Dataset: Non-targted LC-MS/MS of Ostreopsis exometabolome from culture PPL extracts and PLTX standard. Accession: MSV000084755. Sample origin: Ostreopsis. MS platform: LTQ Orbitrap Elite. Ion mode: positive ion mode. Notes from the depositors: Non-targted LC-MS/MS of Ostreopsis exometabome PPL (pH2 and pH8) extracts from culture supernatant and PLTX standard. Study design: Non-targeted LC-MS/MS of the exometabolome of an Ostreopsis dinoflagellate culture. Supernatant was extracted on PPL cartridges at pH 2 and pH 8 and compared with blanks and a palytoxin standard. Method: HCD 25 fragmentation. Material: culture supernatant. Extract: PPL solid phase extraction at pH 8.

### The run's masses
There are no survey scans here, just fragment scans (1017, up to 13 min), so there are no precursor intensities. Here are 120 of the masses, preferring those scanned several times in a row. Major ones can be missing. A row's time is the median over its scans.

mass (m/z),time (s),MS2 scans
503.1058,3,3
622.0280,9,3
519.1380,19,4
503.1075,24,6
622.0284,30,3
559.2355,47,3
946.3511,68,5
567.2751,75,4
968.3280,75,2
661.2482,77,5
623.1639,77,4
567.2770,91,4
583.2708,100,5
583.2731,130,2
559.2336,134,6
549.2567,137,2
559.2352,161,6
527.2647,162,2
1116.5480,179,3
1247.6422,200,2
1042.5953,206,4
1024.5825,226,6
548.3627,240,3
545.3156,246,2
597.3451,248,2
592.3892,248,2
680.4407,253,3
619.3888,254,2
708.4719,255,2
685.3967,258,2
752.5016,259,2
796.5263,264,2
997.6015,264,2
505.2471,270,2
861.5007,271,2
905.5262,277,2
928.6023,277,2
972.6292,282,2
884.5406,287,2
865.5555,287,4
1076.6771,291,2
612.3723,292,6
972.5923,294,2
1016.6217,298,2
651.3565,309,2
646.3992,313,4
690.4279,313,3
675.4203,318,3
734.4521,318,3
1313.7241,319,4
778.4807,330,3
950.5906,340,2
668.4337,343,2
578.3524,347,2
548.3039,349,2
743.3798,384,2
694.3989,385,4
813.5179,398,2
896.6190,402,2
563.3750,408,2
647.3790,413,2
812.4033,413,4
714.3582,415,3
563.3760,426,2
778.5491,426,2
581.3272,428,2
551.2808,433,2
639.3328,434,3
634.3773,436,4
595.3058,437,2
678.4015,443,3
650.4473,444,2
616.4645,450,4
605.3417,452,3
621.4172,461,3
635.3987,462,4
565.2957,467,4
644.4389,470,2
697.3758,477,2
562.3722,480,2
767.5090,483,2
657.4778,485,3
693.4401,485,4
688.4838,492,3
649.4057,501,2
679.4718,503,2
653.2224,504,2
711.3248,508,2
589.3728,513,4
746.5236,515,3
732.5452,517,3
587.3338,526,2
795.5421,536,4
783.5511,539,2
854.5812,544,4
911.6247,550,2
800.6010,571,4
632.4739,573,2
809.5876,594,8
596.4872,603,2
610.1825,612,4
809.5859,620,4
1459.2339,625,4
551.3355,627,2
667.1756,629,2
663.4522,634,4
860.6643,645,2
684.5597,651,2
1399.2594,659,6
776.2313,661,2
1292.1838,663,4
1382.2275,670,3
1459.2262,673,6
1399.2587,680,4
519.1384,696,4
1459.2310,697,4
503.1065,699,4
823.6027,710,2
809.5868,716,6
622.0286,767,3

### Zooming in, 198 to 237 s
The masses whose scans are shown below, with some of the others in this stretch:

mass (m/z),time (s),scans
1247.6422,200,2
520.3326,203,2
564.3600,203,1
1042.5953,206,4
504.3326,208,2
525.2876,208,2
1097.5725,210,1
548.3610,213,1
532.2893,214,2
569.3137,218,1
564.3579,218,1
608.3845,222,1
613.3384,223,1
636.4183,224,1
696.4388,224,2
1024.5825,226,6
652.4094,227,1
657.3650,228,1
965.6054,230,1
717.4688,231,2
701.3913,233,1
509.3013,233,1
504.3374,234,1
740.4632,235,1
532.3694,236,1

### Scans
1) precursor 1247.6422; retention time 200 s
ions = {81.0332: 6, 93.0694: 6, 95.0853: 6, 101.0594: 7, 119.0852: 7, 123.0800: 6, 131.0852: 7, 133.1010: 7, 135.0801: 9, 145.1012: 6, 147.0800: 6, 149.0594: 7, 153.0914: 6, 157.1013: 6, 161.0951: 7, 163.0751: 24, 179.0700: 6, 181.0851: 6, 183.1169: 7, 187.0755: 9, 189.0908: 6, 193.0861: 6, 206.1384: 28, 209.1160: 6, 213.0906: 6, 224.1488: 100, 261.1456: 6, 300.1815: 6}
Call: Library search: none. No confident formula. Small ions: 157.1013 C12H13+, 153.0914 C9H13O2+, 145.1012 C11H13+, 131.0852 C10H11+, 119.0852 C9H11+, 95.0853 C7H11+, 93.0694 C7H9+.

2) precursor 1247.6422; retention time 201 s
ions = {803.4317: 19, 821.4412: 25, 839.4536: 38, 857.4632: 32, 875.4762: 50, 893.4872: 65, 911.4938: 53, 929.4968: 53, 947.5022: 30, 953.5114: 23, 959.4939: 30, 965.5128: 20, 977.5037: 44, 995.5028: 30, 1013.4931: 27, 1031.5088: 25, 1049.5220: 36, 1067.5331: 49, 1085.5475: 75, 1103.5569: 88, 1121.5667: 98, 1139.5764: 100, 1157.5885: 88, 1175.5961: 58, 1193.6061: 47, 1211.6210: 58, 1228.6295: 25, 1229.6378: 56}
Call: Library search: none. No confident formula. Mass differences fit 2 H2O to 1211.6210, 3 H2O to 1193.6061.

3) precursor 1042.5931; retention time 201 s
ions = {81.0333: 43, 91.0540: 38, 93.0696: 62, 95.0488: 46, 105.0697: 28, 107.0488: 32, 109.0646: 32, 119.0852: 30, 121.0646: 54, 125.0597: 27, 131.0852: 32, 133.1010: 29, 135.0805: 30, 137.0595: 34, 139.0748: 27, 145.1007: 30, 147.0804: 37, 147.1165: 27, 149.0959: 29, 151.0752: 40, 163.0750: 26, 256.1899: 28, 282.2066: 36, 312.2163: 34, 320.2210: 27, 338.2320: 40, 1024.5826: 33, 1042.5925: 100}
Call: Tentative composition C53H88NO19+.
Peak formulas, by exact mass: 81.0333 = C5H5O+; 91.0540 = C7H7+; 93.0696 = C7H9+; 95.0488 = C6H7O+; 105.0697 = C8H9+; 107.0488 = C7H7O+; 109.0646 = C7H9O+; 119.0852 = C9H11+; 121.0646 = C8H9O+; 125.0597 = C7H9O2+; 131.0852 = C10H11+; 135.0805 = C9H11O+; 137.0595 = C8H9O2+; 139.0748 = C8H11O2+; 145.1007 = C11H13+; 147.0804 = C10H11O+; 147.1165 = C11H15+; 149.0959 = C10H13O+; 151.0752 = C9H11O2+; 163.0750 = C10H11O2+; 256.1899 = C14H26NO3+; 282.2066 = C16H28NO3+; 312.2163 = C17H30NO4+; 320.2210 = C19H30NO3+; 338.2320 = C19H32NO4+; 1024.5826 = C53H86NO18+ (H2O lost); 1042.5925 = C53H88NO19+ (precursor)

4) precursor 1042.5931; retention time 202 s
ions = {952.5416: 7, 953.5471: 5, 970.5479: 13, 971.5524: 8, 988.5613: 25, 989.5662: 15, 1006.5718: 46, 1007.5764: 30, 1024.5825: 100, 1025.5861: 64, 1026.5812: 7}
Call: Tentative composition C53H88NO19+. This scan alone may not settle the call.
Peak formulas, by exact mass: 953.5471 = C50H81O17+ (C3H7NO2 lost); 971.5524 = C50H83O18+ (C3H5NO lost); 988.5613 = C53H82NO16+ (3 H2O lost); 989.5662 = C50H85O19+ (C3H3N lost); 1006.5718 = C53H84NO17+ (2 H2O lost); 1007.5764 = C53H85NO17+•; 1024.5825 = C53H86NO18+ (H2O lost); 1025.5861 = C53H87NO18+•

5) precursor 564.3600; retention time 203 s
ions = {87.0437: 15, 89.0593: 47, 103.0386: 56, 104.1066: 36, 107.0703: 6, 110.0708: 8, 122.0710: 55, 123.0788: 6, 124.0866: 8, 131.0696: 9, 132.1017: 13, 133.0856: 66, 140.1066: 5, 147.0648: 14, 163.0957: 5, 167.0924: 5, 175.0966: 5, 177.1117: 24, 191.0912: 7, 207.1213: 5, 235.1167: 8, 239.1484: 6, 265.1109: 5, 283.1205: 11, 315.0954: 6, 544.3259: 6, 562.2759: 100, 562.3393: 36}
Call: Tentative composition C24H54NO13+. Likely class: Organooxygen compounds.
Peak formulas, by exact mass: 87.0437 = C4H7O2+; 89.0593 = C4H9O2+; 103.0386 = C4H7O3+; 107.0703 = C4H11O3+; 131.0696 = C6H11O3+; 147.0648 = C6H11O4+; 163.0957 = C7H15O4+; 175.0966 = C8H15O4+; 177.1117 = C8H17O4+; 191.0912 = C8H15O5+; 207.1213 = C9H19O5+; 235.1167 = C10H19O6+; 239.1484 = C10H23O6+

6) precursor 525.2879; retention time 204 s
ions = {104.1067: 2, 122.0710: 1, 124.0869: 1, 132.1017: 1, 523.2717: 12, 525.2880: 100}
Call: Composition C22H46NaO12+; not identified further. This ion alone may not settle the call.

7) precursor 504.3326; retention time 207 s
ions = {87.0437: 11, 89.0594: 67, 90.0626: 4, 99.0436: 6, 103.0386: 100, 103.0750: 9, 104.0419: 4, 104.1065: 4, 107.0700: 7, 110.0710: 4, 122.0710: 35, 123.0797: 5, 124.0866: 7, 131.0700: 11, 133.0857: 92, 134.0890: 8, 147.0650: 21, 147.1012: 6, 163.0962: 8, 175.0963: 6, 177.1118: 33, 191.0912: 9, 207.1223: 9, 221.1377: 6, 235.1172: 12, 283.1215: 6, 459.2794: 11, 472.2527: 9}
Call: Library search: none. Ranked ion formulas (unconfirmed): C29H46NO6+ 0.50. Small ions: 131.0700 C6H11O3+, 124.0866 C6H10N3+, 122.0710 C6H8N3+, 107.0700 C4H11O3+, 103.0386 C4H7O3+, 89.0594 C4H9O2+, 87.0437 C4H7O2+.

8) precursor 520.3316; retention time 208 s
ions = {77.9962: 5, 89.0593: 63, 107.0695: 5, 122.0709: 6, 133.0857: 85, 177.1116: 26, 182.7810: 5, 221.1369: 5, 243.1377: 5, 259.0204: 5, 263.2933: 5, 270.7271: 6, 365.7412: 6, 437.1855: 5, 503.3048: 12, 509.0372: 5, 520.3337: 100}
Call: Best structure, with high confidence: undecaethylene glycol, OCCOCCOCCOCCOCCOCCOCCOCCOCCOCCOCCO (C22H46O12, [M+NH4]+). Likely class: Organooxygen compounds.
Ranked candidates for C22H46O12 [M+NH4]+: undecaethylene glycol, OCCOCCOCCOCCOCCOCCOCCOCCOCCOCCOCCO, p=93%; none of these, p=7%
Peak formulas, by exact mass: 89.0593 = C4H9O2+; 107.0695 = C4H11O3+; 177.1116 = C8H17O4+; 221.1369 = C10H21O5+; 243.1377 = C16H19O2+; 503.3048 = C22H47O12+ (NH3 lost); 520.3337 = C22H50NO12+ (precursor)

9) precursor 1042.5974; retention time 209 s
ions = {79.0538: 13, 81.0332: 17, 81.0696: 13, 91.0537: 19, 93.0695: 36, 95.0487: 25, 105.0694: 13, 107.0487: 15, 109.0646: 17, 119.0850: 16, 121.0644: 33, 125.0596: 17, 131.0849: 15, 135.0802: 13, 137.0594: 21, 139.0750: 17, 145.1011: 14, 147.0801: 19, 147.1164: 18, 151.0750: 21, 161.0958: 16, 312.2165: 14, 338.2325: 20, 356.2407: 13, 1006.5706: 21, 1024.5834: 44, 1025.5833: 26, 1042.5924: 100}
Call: Tentative composition C53H88NO19+.
Peak formulas, by exact mass: 79.0538 = C6H7+; 81.0332 = C5H5O+; 81.0696 = C6H9+; 91.0537 = C7H7+; 93.0695 = C7H9+; 95.0487 = C6H7O+; 105.0694 = C8H9+; 107.0487 = C7H7O+; 109.0646 = C7H9O+; 119.0850 = C9H11+; 121.0644 = C8H9O+; 125.0596 = C7H9O2+; 131.0849 = C10H11+; 135.0802 = C9H11O+; 137.0594 = C8H9O2+; 139.0750 = C8H11O2+; 145.1011 = C11H13+; 147.0801 = C10H11O+; 147.1164 = C11H15+; 151.0750 = C9H11O2+; 161.0958 = C11H13O+; 312.2165 = C17H30NO4+; 338.2325 = C19H32NO4+; 356.2407 = C19H34NO5+; 1006.5706 = C53H84NO17+ (2 H2O lost); 1024.5834 = C53H86NO18+ (H2O lost); 1042.5924 = C53H88NO19+ (precursor)

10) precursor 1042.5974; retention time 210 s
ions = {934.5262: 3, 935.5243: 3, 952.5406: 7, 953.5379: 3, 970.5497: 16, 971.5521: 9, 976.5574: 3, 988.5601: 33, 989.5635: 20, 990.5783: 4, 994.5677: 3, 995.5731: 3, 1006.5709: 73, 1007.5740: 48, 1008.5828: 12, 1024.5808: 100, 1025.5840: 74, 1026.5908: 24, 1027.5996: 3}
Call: Tentative composition C53H88NO19+. This scan alone may not settle the call.
Peak formulas, by exact mass: 952.5406 = C53H78NO14+; 970.5497 = C53H80NO15+; 971.5521 = C50H83O18+ (C3H5NO lost); 988.5601 = C53H82NO16+ (3 H2O lost); 989.5635 = C50H85O19+ (C3H3N lost); 1006.5709 = C53H84NO17+ (2 H2O lost); 1024.5808 = C53H86NO18+ (H2O lost)

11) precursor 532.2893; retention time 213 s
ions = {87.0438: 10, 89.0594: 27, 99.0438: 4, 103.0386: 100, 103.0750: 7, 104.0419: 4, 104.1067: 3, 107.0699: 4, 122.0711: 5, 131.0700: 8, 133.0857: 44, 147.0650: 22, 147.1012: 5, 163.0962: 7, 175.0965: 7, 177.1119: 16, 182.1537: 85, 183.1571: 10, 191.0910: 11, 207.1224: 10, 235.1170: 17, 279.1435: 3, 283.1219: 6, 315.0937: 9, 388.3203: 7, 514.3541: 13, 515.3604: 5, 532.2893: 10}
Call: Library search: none. Ranked ion formulas (unconfirmed): C29H42NO8+ 0.50. Small ions: 131.0700 C6H11O3+, 122.0711 C6H8N3+, 103.0386 C4H7O3+, 89.0594 C4H9O2+, 87.0438 C4H7O2+.

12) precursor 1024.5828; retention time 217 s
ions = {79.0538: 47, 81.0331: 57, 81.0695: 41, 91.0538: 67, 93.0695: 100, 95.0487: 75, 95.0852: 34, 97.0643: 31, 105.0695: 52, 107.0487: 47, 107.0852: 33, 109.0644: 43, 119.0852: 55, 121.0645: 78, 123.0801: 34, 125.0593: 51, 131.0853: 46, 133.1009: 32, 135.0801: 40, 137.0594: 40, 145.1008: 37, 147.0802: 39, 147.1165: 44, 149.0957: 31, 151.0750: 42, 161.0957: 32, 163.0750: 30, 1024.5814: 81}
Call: Composition C53H86NO18+; not identified further.
Peak formulas, by exact mass: 79.0538 = C6H7+; 81.0331 = C5H5O+; 81.0695 = C6H9+; 91.0538 = C7H7+; 93.0695 = C7H9+; 95.0487 = C6H7O+; 95.0852 = C7H11+; 97.0643 = C6H9O+; 105.0695 = C8H9+; 107.0487 = C7H7O+; 107.0852 = C8H11+; 109.0644 = C7H9O+; 119.0852 = C9H11+; 121.0645 = C8H9O+; 123.0801 = C8H11O+; 125.0593 = C7H9O2+; 131.0853 = C10H11+; 135.0801 = C9H11O+; 137.0594 = C8H9O2+; 145.1008 = C11H13+; 147.0802 = C10H11O+; 147.1165 = C11H15+; 149.0957 = C10H13O+; 151.0750 = C9H11O2+; 161.0957 = C11H13O+; 163.0750 = C10H11O2+; 1024.5814 = C53H86NO18+ (precursor)

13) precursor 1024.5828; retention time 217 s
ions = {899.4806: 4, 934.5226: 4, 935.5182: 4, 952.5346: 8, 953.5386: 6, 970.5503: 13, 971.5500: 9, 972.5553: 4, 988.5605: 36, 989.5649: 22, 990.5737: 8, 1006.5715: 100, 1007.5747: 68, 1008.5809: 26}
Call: Tentative composition C53H86NO18+.
Peak formulas, by exact mass: 935.5182 = C53H75O14+; 970.5503 = C53H80NO15+ (3 H2O lost); 988.5605 = C53H82NO16+ (2 H2O lost); 989.5649 = C53H83NO16+•; 1006.5715 = C53H84NO17+ (H2O lost); 1007.5747 = C53H85NO17+•

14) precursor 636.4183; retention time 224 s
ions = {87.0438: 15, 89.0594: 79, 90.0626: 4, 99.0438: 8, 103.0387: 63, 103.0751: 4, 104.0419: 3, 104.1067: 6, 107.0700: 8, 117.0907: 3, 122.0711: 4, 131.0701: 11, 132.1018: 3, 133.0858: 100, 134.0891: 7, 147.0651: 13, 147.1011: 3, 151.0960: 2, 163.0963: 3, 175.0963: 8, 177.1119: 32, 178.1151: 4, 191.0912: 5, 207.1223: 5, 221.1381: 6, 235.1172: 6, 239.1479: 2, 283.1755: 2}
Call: C28H62NO14+; most likely C28H58O14 as [M+NH4]+. No structure assigned.
Ranked candidates for C28H58O14 [M+NH4]+: CCOCCOCCOCCOCCOCCOCCOCCOCCOCCOCCOCCOCCOCCO, p=19%; OCCOCCOCCOCCOCCOCCOCCCCOCCOCCOCCOCCOCCOCCO (in silico), p=13%; none of these, p=68%
Peak formulas, by exact mass: 87.0438 = C4H7O2+; 89.0594 = C4H9O2+; 99.0438 = C5H7O2+; 103.0387 = C4H7O3+; 107.0700 = C4H11O3+; 131.0701 = C6H11O3+; 147.0651 = C6H11O4+; 175.0963 = C8H15O4+; 177.1119 = C8H17O4+; 191.0912 = C8H15O5+; 207.1223 = C9H19O5+; 221.1381 = C10H21O5+; 235.1172 = C10H19O6+

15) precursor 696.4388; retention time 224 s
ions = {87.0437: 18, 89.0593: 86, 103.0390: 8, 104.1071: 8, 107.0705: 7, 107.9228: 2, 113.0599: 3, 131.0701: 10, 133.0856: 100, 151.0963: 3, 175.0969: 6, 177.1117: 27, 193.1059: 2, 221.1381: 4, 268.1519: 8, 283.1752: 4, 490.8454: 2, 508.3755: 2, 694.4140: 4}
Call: [M+NH4]+ of C30H62O16, probably HO-PEG15-OH, OCCOCCOCCOCCOCCOCCOCCOCCOCCOCCOCCOCCOCCOCCOCCO. Likely class: Organooxygen compounds.
Ranked candidates for C30H62O16 [M+NH4]+: HO-PEG15-OH, OCCOCCOCCOCCOCCOCCOCCOCCOCCOCCOCCOCCOCCOCCOCCO, p=87%; none of these, p=13%
Peak formulas, by exact mass: 87.0437 = C4H7O2+; 89.0593 = C4H9O2+; 103.0390 = C4H7O3+; 107.0705 = C4H11O3+; 131.0701 = C6H11O3+; 175.0969 = C8H15O4+; 177.1117 = C8H17O4+

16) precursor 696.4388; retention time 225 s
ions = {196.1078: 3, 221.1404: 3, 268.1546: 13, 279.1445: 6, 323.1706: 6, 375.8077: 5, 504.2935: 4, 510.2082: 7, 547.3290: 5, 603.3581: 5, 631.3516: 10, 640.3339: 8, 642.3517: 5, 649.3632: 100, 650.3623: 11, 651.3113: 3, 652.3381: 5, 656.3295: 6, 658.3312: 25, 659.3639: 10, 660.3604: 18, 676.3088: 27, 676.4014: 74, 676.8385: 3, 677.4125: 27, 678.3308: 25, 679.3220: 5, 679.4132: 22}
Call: Composition C30H66NO16+; not identified further. This scan alone may not settle the call. Much of the strong signal is not assigned to this ion.

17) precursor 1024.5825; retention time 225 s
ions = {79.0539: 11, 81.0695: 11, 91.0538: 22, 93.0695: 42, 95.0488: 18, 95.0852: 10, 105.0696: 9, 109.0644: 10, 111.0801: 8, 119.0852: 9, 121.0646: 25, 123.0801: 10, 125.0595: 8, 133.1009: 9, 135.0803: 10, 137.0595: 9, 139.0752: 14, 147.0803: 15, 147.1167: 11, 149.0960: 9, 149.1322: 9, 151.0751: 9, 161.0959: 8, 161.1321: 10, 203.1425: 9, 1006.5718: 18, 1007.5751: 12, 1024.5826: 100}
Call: Tentative composition C53H86NO18+.
Peak formulas, by exact mass: 79.0539 = C6H7+; 81.0695 = C6H9+; 91.0538 = C7H7+; 93.0695 = C7H9+; 95.0488 = C6H7O+; 95.0852 = C7H11+; 105.0696 = C8H9+; 109.0644 = C7H9O+; 111.0801 = C7H11O+; 119.0852 = C9H11+; 121.0646 = C8H9O+; 123.0801 = C8H11O+; 125.0595 = C7H9O2+; 135.0803 = C9H11O+; 137.0595 = C8H9O2+; 139.0752 = C8H11O2+; 147.0803 = C10H11O+; 147.1167 = C11H15+; 149.0960 = C10H13O+; 149.1322 = C11H17+; 151.0751 = C9H11O2+; 161.0959 = C11H13O+; 161.1321 = C12H17+; 203.1425 = C14H19O+; 1006.5718 = C53H84NO17+ (H2O lost); 1007.5751 = C53H85NO17+•; 1024.5826 = C53H86NO18+ (precursor)

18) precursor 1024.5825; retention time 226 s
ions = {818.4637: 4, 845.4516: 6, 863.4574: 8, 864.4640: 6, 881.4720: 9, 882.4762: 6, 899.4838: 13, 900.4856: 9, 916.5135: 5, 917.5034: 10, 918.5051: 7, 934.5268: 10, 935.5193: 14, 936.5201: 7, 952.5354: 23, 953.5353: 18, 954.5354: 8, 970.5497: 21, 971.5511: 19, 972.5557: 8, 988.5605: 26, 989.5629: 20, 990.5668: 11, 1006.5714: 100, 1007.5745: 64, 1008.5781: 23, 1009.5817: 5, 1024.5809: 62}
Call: Tentative composition C53H86NO18+.
Peak formulas, by exact mass: 845.4516 = C42H69O17+; 899.4838 = C45H73NO17+•; 918.5051 = C45H76NO18+; 935.5193 = C49H77NO16+•; 953.5353 = C49H79NO17+•; 970.5497 = C53H80NO15+ (3 H2O lost); 971.5511 = C50H83O18+ (C3H3N lost); 988.5605 = C53H82NO16+ (2 H2O lost); 1006.5714 = C53H84NO17+ (H2O lost); 1007.5745 = C53H85NO17+•; 1024.5809 = C53H86NO18+ (precursor)

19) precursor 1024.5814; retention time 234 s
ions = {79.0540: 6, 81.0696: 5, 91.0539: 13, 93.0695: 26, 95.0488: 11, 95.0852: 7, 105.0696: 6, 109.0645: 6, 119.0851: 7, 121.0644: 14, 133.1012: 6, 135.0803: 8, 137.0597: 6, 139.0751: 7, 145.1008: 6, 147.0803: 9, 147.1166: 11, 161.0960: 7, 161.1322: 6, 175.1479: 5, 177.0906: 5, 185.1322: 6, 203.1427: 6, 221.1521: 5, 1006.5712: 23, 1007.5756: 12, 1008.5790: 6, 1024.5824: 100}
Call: Tentative composition C53H86NO18+.
Peak formulas, by exact mass: 79.0540 = C6H7+; 81.0696 = C6H9+; 91.0539 = C7H7+; 93.0695 = C7H9+; 95.0488 = C6H7O+; 95.0852 = C7H11+; 105.0696 = C8H9+; 109.0645 = C7H9O+; 119.0851 = C9H11+; 121.0644 = C8H9O+; 135.0803 = C9H11O+; 137.0597 = C8H9O2+; 139.0751 = C8H11O2+; 145.1008 = C11H13+; 147.0803 = C10H11O+; 147.1166 = C11H15+; 161.0960 = C11H13O+; 161.1322 = C12H17+; 175.1479 = C13H19+; 177.0906 = C11H13O2+; 185.1322 = C14H17+; 203.1427 = C14H19O+; 221.1521 = C14H21O2+; 1006.5712 = C53H84NO17+ (H2O lost); 1007.5756 = C53H85NO17+•; 1024.5824 = C53H86NO18+ (precursor)

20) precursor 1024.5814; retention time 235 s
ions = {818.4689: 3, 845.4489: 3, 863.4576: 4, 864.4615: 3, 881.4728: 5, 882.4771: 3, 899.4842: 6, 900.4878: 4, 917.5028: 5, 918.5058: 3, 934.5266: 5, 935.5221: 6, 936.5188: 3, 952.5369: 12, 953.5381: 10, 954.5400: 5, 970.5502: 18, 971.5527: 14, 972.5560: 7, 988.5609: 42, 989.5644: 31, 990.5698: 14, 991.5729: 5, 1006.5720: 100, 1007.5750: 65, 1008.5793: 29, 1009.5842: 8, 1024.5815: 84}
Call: Tentative composition C53H86NO18+.
Peak formulas, by exact mass: 954.5400 = C49H80NO17+ (C4H6O lost); 970.5502 = C53H80NO15+ (3 H2O lost); 971.5527 = C50H83O18+ (C3H3N lost); 988.5609 = C53H82NO16+ (2 H2O lost); 989.5644 = C53H83NO16+•; 1006.5720 = C53H84NO17+ (H2O lost); 1007.5750 = C53H85NO17+•; 1024.5815 = C53H86NO18+ (precursor)

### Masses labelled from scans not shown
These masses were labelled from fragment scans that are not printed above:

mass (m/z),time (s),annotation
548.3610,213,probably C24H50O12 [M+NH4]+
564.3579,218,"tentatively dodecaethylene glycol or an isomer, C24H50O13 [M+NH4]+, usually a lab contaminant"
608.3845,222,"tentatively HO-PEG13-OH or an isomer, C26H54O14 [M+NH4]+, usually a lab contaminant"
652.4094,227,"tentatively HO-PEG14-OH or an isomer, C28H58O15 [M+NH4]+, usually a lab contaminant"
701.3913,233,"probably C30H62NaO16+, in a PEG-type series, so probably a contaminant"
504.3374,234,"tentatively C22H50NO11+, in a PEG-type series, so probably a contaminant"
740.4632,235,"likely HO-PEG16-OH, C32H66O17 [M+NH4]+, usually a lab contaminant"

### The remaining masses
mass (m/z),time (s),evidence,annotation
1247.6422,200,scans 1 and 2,unknown
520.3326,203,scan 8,"undecaethylene glycol, C22H46O12 [M+NH4]+, usually a lab contaminant"
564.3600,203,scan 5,tentatively C24H54NO13+
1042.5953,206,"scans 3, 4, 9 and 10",tentatively C53H88NO19+
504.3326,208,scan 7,unknown
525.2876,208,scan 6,"probably C22H46NaO12+, in a PEG-type series, so probably a contaminant"
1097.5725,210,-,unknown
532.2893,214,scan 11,unknown
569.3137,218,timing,"probably [M+Na]+ of the molecule that gives 564.3579 (tentatively dodecaethylene glycol or an isomer), usually a lab contaminant"
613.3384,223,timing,"probably [M+Na]+ of the molecule that gives 608.3845 (tentatively HO-PEG13-OH or an isomer), usually a lab contaminant"
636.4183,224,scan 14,probably C28H58O14 [M+NH4]+
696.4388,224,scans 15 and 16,"likely HO-PEG15-OH, C30H62O16 [M+NH4]+, usually a lab contaminant"
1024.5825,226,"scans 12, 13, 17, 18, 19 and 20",C53H86NO18+
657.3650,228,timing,"probably [M+Na]+ of the molecule that gives 652.4094 (tentatively HO-PEG14-OH or an isomer), usually a lab contaminant"
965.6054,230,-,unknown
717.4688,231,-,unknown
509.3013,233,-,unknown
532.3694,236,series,"likely an ethoxylated polymer, in a series with steps of C2H4O"

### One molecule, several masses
- At 218 s, 2 masses probably come from one molecule, tentatively dodecaethylene glycol or an isomer (C24H50O13), usually a lab contaminant: 564.3579 [M+NH4]+ and 569.3137 [M+Na]+.
- At 222 s, 2 masses probably come from one molecule, tentatively HO-PEG13-OH or an isomer (C26H54O14), usually a lab contaminant: 608.3845 [M+NH4]+ and 613.3384 [M+Na]+.
- At 227 s, 2 masses probably come from one molecule, tentatively HO-PEG14-OH or an isomer (C28H58O15), usually a lab contaminant: 652.4094 [M+NH4]+ and 657.3650 [M+Na]+.